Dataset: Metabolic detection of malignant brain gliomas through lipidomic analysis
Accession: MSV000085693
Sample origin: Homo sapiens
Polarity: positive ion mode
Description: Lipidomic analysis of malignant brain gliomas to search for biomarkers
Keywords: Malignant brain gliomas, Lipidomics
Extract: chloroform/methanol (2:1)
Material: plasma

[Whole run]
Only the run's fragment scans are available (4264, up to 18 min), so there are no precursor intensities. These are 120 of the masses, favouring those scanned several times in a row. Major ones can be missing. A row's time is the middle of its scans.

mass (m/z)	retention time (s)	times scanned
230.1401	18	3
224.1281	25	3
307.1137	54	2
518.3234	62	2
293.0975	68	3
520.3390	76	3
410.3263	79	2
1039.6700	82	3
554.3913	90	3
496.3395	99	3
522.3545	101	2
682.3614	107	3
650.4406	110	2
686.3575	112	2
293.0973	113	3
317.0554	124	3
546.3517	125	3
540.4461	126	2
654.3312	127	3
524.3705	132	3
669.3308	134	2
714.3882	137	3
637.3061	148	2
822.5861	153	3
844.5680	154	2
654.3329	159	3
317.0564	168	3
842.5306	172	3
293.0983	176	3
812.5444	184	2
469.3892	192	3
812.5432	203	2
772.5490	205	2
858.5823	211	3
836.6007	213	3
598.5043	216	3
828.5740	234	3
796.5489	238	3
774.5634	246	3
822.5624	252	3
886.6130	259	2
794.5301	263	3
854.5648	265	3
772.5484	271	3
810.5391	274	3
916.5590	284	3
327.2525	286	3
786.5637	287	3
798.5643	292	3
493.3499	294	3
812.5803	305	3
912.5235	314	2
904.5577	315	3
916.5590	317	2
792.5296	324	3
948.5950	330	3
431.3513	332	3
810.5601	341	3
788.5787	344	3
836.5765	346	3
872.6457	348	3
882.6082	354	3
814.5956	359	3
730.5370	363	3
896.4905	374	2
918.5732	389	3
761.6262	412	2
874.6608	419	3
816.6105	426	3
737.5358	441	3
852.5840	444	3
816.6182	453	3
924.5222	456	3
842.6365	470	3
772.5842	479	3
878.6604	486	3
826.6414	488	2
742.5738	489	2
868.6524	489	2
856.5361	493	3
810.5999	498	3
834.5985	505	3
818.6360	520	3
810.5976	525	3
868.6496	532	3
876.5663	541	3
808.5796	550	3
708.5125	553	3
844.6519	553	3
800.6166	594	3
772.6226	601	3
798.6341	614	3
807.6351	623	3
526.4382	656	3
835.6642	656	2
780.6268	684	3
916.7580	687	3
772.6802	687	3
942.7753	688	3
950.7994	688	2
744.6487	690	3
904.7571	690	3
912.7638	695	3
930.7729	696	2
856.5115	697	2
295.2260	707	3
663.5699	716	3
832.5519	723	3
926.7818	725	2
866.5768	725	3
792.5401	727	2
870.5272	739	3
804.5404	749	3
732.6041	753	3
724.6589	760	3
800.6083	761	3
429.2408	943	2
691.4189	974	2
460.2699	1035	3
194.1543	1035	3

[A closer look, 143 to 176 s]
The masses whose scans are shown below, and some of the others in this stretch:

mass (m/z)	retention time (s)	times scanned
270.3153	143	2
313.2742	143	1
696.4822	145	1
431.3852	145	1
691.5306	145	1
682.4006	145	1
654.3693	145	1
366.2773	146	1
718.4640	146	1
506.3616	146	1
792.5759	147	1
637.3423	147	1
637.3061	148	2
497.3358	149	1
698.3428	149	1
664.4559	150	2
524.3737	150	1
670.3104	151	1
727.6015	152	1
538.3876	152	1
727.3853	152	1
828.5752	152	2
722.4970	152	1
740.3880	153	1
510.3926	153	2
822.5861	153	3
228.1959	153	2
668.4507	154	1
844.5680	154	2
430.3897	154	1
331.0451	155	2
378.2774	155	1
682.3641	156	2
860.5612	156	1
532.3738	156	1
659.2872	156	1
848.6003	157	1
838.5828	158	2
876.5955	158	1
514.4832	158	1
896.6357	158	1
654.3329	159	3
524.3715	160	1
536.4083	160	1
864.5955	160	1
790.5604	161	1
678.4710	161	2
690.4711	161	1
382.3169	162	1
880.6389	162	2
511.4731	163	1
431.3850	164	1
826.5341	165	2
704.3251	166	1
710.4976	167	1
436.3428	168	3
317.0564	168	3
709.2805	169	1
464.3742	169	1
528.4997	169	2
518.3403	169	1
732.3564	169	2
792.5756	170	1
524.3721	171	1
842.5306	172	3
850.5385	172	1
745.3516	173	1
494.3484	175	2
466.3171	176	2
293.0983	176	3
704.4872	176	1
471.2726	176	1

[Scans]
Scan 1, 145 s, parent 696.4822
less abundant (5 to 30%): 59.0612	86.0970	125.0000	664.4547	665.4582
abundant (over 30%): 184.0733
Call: Small ions: 86.0970 C5H12N+, 59.0612 C2H7N2+.

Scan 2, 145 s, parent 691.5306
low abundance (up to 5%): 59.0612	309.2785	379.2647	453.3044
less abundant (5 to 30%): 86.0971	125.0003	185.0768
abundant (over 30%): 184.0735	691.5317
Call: Small ions: 86.0971 C5H12N+, 59.0612 C2H7N2+.

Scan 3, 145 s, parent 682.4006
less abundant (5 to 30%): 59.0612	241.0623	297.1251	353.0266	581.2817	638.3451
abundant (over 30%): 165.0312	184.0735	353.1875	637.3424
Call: Small ions: 59.0612 C2H7N2+.

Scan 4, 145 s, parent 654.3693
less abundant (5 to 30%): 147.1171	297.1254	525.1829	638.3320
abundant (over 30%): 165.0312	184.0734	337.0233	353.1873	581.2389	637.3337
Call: Small ions: 147.1171 C11H15+.

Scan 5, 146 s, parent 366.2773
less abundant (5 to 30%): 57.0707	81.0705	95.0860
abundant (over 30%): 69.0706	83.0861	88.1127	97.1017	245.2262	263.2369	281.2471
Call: Best ion formula, uncertain: C19H41ClNO3+. Another ion of the same compound would help confirm this. Estimated probability 0.74.
Fragment ions:
- 57.0707: C4H9+
- 69.0706: C5H9+
- 81.0705: C6H9+
- 83.0861: C6H11+
- 95.0860: C7H11+
- 97.1017: C7H13+

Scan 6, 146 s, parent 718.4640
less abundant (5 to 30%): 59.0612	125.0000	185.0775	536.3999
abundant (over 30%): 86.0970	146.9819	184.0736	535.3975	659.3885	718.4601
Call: Best ion formula, uncertain: C35H70NNaO10P+. Estimated probability 0.54. Class: Glycerophospholipids.
Fragment ions:
- 86.0970: C5H12N+
- 146.9819: C2H5NaO4P+
- 659.3885: C32H61NaO10P+
- 718.4601: C35H70NNaO10P+ (precursor)

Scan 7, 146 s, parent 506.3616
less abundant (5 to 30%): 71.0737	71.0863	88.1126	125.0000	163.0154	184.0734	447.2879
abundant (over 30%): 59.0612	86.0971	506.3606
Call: Best ion formula, uncertain: C26H53NO6P+. A better scan would help confirm this. Estimated probability 0.76.
Fragment ions:
- 71.0863: C5H11+
- 86.0971: C5H12N+
- 88.1126: C5H14N+
- 125.0000: C2H6O4P+
- 163.0154: C5H8O4P+
- 447.2879: C23H44O6P+
- 506.3606: C26H53NO6P+ (precursor)

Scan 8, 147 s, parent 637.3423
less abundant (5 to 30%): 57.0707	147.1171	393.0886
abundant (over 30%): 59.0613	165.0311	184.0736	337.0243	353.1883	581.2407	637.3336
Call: Small ions: 147.1171 C11H15+, 59.0613 C2H7N2+, 57.0707 C4H9+.

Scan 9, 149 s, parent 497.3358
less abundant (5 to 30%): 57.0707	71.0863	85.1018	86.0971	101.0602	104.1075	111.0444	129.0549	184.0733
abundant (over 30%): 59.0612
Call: Ranked ion formulas (unconfirmed): C30H45N2O4+, score 0.16. Small ions: 104.1075 C5H14NO+, 86.0971 C5H12N+, 85.1018 C6H13+, 71.0863 C5H11+, 59.0612 C2H7N2+, 57.0707 C4H9+.

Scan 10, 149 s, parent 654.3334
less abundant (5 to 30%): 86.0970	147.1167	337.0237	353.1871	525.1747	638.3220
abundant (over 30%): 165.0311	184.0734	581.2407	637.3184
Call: Best ion formula, uncertain: C33H54NO8P2+. A better scan would help confirm this. Estimated probability 0.78.
Fragment ions:
- 147.1167: C11H15+
- 165.0311: C5H10O4P+
- 353.1871: C19H30O4P+

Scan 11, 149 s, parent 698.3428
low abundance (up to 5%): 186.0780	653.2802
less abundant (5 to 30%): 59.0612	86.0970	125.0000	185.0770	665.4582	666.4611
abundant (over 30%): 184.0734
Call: Small ions: 86.0970 C5H12N+, 59.0612 C2H7N2+.

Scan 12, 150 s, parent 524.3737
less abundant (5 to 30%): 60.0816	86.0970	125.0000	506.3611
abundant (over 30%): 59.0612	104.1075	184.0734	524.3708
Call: [M+H]+ of LPC 18:0, C26H54NO7P; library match, given at the level the spectrum supports.
Fragment ions:
- 86.0970: C5H12N+
- 104.1075: C5H14NO+
- 125.0000: C2H6O4P+
- 506.3611: C26H53NO6P+
- 524.3708: C26H55NO7P+ (precursor)

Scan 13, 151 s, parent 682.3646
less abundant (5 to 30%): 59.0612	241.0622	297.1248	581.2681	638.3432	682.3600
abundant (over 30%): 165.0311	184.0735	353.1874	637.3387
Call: Small ions: 59.0612 C2H7N2+.

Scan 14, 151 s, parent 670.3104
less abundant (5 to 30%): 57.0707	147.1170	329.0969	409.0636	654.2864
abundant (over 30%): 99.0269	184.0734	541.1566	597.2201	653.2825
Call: Small ions: 147.1170 C11H15+, 57.0707 C4H9+.

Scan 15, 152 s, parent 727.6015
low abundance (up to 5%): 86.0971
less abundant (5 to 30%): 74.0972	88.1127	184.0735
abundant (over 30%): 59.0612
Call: Small ions: 88.1127 C5H14N+, 74.0972 C4H12N+, 59.0612 C2H7N2+.

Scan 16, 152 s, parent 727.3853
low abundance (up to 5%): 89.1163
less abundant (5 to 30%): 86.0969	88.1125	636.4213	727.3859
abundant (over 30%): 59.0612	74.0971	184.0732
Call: Small ions: 88.1125 C5H14N+, 86.0969 C5H12N+, 74.0971 C4H12N+, 59.0612 C2H7N2+.

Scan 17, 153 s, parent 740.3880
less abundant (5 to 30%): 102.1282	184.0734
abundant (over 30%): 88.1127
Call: Small ions: 102.1282 C6H16N+, 88.1127 C5H14N+.

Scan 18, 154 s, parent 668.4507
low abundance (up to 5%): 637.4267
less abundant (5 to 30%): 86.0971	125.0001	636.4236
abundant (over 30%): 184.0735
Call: Likely formula C33H66NO10P ([M+H]+, ion C33H67NO10P+). Estimated probability 0.87. Class: Glycerophospholipids.
Fragment ions:
- 86.0971: C5H12N+
- 125.0001: C2H6O4P+
- 636.4236: C32H63NO9P+
Ranked candidates for C33H66NO10P [M+H]+:
- CCCCCCCCCCCCCCCCCC(=O)OCC(COP(=O)([O-])OCC[N+](C)(C)C)OC(=O)CCCC(OC)OC (in silico), p=0.07
- not listed, p=0.93

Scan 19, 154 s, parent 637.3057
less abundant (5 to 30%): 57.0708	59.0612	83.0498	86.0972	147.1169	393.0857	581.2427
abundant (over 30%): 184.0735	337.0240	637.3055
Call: Small ions: 147.1169 C11H15+, 86.0972 C5H12N+, 83.0498 C5H7O+, 59.0612 C2H7N2+, 57.0708 C4H9+.

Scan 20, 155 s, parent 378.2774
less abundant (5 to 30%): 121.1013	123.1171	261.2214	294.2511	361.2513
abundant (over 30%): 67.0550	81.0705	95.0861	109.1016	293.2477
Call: Neutral losses: NH3 to 361.2513. Small ions: 123.1171 C9H15+, 121.1013 C9H13+, 109.1016 C8H13+, 95.0861 C7H11+, 81.0705 C6H9+, 67.0550 C5H7+.

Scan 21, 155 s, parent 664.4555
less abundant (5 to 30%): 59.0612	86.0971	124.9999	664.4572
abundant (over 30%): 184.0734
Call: Likely the lipid PC 26:1;O (C34H66NO9P, [M+H]+). Estimated probability 0.77.
Fragment ions:
- 86.0971: C5H12N+
- 124.9999: C2H6O4P+
- 664.4572: C34H67NO9P+ (precursor)

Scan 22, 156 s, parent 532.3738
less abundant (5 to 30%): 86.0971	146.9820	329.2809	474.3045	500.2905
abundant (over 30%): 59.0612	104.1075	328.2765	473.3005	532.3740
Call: Likely formula C26H56NO6P ([M+Na]+, ion C26H56NNaO6P+). Estimated probability 0.97. Class: Glycerophospholipids.
Fragment ions:
- 86.0971: C5H12N+
- 104.1075: C5H14NO+
- 146.9820: C2H5NaO4P+
- 473.3005: C23H47NaO6P+
- 532.3740: C26H56NNaO6P+ (precursor)

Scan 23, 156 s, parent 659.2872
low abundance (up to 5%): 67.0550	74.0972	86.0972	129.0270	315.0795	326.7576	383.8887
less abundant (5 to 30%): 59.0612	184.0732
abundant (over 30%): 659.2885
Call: Small ions: 86.0972 C5H12N+, 74.0972 C4H12N+, 67.0550 C5H7+, 59.0612 C2H7N2+.

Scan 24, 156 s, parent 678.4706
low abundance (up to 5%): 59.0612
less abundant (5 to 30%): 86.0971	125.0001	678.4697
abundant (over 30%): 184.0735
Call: Likely formula C35H68NO9P ([M+H]+, ion C35H69NO9P+). Estimated probability 0.82. Class: Glycerophospholipids.
Fragment ions:
- 86.0971: C5H12N+
- 125.0001: C2H6O4P+
- 678.4697: C35H69NO9P+ (precursor)

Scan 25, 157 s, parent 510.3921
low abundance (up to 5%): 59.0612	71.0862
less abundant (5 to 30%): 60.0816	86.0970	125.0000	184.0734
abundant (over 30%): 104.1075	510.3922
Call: Appears at about the same time as scan 22, and the two masses fit one molecule, C26H56NO6P, as [M+Na]+ there and [M+H]+ here. C26H56NO6P, seen as [M+H]+: LPC O-18:0.
Fragment ions:
- 60.0816: C3H10N+
- 71.0862: C5H11+
- 86.0970: C5H12N+
- 104.1075: C5H14NO+
- 125.0000: C2H6O4P+
- 510.3922: C26H57NO6P+ (precursor)

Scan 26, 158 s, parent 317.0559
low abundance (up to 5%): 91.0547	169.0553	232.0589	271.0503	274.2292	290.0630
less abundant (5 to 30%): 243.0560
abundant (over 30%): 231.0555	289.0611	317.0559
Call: Ranked ion formulas (unconfirmed): C9H19O8P2+, score 0.17. Neutral losses: CO to 289.0611, C2H2O3 to 243.0560, C3H2O3 to 231.0555.

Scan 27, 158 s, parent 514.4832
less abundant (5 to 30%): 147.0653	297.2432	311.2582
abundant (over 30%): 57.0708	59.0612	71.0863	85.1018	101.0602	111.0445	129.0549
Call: Likely formula C31H60O4 ([M+NH4]+, ion C31H64NO4+). Estimated probability 0.97. Class: Fatty Acyls.
Fragment ions:
- 57.0708: C4H9+
- 71.0863: C5H11+
- 85.1018: C6H13+
- 101.0602: C5H9O2+
- 111.0445: C6H7O2+
- 129.0549: C6H9O3+
- 147.0653: C6H11O4+
Ranked candidates for C31H60O4 [M+NH4]+:
- 1-O-dodecyl 6-O-tridecyl hexanedioate, CCCCCCCCCCCCCOC(=O)CCCCC(=O)OCCCCCCCCCCCC, p=0.11
- CC(C)CCCCCCCCCCOC(=O)CCCCC(=O)OCCCCCCCCCC(C)C (in silico), p=0.04
- not listed, p=0.85

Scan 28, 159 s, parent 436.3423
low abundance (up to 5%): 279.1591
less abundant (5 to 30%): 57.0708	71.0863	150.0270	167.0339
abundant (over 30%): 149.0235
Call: Likely formula C26H42O4 ([M+NH4]+, ion C26H46NO4+). Estimated probability 0.92. Class: Benzene and substituted derivatives.
Fragment ions:
- 57.0708: C4H9+
- 71.0863: C5H11+
- 149.0235: C8H5O3+
- 167.0339: C8H7O4+
- 279.1591: C16H23O4+
Ranked candidates for C26H42O4 [M+NH4]+:
- Dinonyl phthalate, CCCCCCCCCOC(=O)c1ccccc1C(=O)OCCCCCCCCC, p=0.11
- Octyl decyl phthalate, CCCCCCCCCCOC(=O)c1ccccc1C(=O)OCCCCCCCC, p=0.05
- 1-O-heptyl 2-O-undecyl benzene-1,2-dicarboxylate, CCCCCCCCCCCOC(=O)c1ccccc1C(=O)OCCCCCCC, p=0.04
- bis(2-ethylheptyl) benzene-1,2-dicarboxylate, CCCCCC(CC)COC(=O)c1ccccc1C(=O)OCC(CC)CCCCC, p=0.03
- not listed, p=0.77

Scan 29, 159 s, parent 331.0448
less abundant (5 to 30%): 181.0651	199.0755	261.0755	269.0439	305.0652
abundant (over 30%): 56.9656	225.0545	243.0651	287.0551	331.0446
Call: Neutral losses: CO2 to 287.0551.

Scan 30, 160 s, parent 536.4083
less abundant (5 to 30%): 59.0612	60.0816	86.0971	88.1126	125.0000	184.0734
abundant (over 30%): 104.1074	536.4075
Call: Likely the lipid LPC O-20:1 (C28H58NO6P, [M+H]+). Estimated probability 0.84.
Fragment ions:
- 60.0816: C3H10N+
- 86.0971: C5H12N+
- 88.1126: C5H14N+
- 104.1074: C5H14NO+
- 125.0000: C2H6O4P+
- 536.4075: C28H59NO6P+ (precursor)

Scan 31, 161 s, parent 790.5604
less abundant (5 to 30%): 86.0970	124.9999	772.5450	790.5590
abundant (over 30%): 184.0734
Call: A weak lead: PC 34:2;O2, C42H80NO10P, [M+H]+. Estimated probability 0.63.
Fragment ions:
- 86.0970: C5H12N+
- 124.9999: C2H6O4P+
- 790.5590: C42H81NO10P+ (precursor)

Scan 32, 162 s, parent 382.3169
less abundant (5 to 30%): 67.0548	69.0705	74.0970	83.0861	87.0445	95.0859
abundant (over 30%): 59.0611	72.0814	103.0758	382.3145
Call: Ranked ion formulas (unconfirmed): C20H40N5O2+, score 0.47. Small ions: 95.0859 C7H11+, 87.0445 C4H7O2+, 83.0861 C6H11+, 74.0970 C4H12N+, 72.0814 C4H10N+, 69.0705 C5H9+, 67.0548 C5H7+, 59.0611 C2H7N2+.

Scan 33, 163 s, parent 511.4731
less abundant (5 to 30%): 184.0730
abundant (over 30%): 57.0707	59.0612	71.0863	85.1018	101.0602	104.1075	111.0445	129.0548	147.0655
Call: Small ions: 104.1075 C5H14NO+, 85.1018 C6H13+, 71.0863 C5H11+, 59.0612 C2H7N2+, 57.0707 C4H9+.

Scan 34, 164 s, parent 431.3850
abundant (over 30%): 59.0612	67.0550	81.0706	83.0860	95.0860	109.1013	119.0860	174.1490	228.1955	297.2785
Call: Ranked ion formulas (unconfirmed): C24H51N2O4+, score 0.35. Small ions: 119.0860 C9H11+, 109.1013 C8H13+, 95.0860 C7H11+, 83.0860 C6H11+, 81.0706 C6H9+, 67.0550 C5H7+, 59.0612 C2H7N2+.

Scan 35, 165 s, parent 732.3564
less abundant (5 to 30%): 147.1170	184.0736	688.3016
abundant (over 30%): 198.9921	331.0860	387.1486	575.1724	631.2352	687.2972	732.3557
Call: Small ions: 147.1170 C11H15+.

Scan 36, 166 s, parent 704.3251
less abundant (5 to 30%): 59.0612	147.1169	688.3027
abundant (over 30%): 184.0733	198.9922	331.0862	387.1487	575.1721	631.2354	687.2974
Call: Small ions: 147.1169 C11H15+, 59.0612 C2H7N2+.

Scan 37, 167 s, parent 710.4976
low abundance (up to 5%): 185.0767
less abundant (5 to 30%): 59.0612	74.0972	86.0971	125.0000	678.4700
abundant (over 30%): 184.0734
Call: Best ion formula, uncertain: C36H73NO10P+. Estimated probability 0.81.
Fragment ions:
- 74.0972: C4H12N+
- 86.0971: C5H12N+
- 125.0000: C2H6O4P+
- 678.4700: C35H69NO9P+

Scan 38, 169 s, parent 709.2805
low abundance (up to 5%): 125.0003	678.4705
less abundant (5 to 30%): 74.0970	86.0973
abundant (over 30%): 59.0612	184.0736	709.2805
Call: Small ions: 86.0973 C5H12N+, 74.0970 C4H12N+, 59.0612 C2H7N2+.

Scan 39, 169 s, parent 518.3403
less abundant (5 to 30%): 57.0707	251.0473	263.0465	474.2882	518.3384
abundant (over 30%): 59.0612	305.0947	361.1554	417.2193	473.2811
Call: Small ions: 59.0612 C2H7N2+, 57.0707 C4H9+.

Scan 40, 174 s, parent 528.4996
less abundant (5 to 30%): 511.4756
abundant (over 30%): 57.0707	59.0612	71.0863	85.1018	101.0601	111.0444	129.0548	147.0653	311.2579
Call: Likely formula C32H62O4 ([M+NH4]+, ion C32H66NO4+). Estimated probability 0.89. Class: Fatty Acyls.
Fragment ions:
- 57.0707: C4H9+
- 71.0863: C5H11+
- 85.1018: C6H13+
- 101.0601: C5H9O2+
- 111.0444: C6H7O2+
- 129.0548: C6H9O3+
- 147.0653: C6H11O4+
- 511.4756: C32H63O4+
Ranked candidates for C32H62O4 [M+NH4]+:
- bis(11-methyldodecyl) hexanedioate, CC(C)CCCCCCCCCCOC(=O)CCCCC(=O)OCCCCCCCCCCC(C)C, p=0.16
- ditridecyl hexanedioate, CCCCCCCCCCCCCOC(=O)CCCCC(=O)OCCCCCCCCCCCCC, p=0.12
- not listed, p=0.72

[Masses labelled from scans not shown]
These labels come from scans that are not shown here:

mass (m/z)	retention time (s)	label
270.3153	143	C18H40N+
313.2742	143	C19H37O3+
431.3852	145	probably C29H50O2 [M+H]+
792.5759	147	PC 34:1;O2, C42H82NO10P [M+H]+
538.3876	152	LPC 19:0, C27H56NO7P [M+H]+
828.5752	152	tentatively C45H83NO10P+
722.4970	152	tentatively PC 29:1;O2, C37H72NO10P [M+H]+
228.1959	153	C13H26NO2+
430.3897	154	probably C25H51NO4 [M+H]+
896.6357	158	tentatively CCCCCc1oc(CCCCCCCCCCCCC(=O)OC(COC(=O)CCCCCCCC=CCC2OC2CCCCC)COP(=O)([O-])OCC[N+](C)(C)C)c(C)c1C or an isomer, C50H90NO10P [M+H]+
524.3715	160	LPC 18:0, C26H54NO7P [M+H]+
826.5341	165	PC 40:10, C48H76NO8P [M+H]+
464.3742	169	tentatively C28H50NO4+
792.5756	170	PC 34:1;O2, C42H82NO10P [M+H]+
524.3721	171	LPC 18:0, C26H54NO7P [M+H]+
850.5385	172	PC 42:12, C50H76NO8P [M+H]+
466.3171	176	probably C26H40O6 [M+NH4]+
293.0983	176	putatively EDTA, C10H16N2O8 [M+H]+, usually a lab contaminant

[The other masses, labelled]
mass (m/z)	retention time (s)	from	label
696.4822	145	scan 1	unknown
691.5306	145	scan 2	unknown
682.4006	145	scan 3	unknown
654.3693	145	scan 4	unknown
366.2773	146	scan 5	tentatively C19H41ClNO3+
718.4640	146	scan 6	tentatively C35H70NNaO10P+
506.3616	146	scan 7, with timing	probably [M+H-H2O]+ of the molecule that gives 524.3737 (putatively LPC 18:0)
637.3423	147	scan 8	unknown
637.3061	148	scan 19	unknown
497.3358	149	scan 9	unknown
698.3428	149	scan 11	unknown
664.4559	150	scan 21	likely PC 26:1;O, C34H66NO9P [M+H]+
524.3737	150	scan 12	putatively LPC 18:0, C26H54NO7P [M+H]+
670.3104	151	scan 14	unknown
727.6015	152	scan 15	unknown
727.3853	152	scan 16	unknown
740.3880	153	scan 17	unknown
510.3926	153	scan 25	putatively LPC O-18:0, C26H56NO6P [M+H]+
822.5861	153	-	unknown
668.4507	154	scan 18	probably C33H66NO10P [M+H]+
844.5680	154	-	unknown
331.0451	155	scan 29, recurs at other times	unknown (perhaps background, or a peak's tail)
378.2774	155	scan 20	unknown
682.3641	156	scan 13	unknown
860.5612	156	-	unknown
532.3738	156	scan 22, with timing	probably [M+Na]+ of the molecule that gives 510.3926 (putatively LPC O-18:0)
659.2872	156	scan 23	unknown
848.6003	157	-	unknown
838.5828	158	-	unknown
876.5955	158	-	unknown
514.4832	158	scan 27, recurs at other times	probably C31H60O4 [M+NH4]+ (perhaps background, or a peak's tail)
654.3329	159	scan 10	tentatively C33H54NO8P2+
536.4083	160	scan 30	likely LPC O-20:1, C28H58NO6P [M+H]+
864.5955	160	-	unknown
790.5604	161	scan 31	tentatively PC 34:2;O2, C42H80NO10P [M+H]+
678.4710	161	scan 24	probably C35H68NO9P [M+H]+
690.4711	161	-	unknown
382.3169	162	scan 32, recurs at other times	unknown (perhaps background, or a peak's tail)
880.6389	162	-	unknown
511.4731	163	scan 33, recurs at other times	unknown (perhaps background, or a peak's tail)
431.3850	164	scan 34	unknown
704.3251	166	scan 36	unknown
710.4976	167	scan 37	tentatively C36H73NO10P+
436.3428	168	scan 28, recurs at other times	probably C26H42O4 [M+NH4]+ (perhaps background, or a peak's tail)
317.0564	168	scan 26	unknown
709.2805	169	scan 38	unknown
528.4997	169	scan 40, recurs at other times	probably C32H62O4 [M+NH4]+ (perhaps background, or a peak's tail)
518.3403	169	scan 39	unknown
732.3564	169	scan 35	unknown
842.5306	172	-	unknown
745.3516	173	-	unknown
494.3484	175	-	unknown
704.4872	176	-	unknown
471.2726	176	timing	probably [M+Na]+ of the molecule that gives 466.3171 (C26H40O6)

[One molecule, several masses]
- At 150 s, 2 masses probably come from one molecule, putatively LPC 18:0 (C26H54NO7P): 524.3737 [M+H]+ and 506.3616 [M+H-H2O]+.
- At 153 s, 2 masses probably come from one molecule, putatively LPC O-18:0 (C26H56NO6P): 510.3926 [M+H]+ and 532.3738 [M+Na]+.
- At 176 s, 2 masses probably come from one molecule, C26H40O6: 466.3171 [M+NH4]+ and 471.2726 [M+Na]+.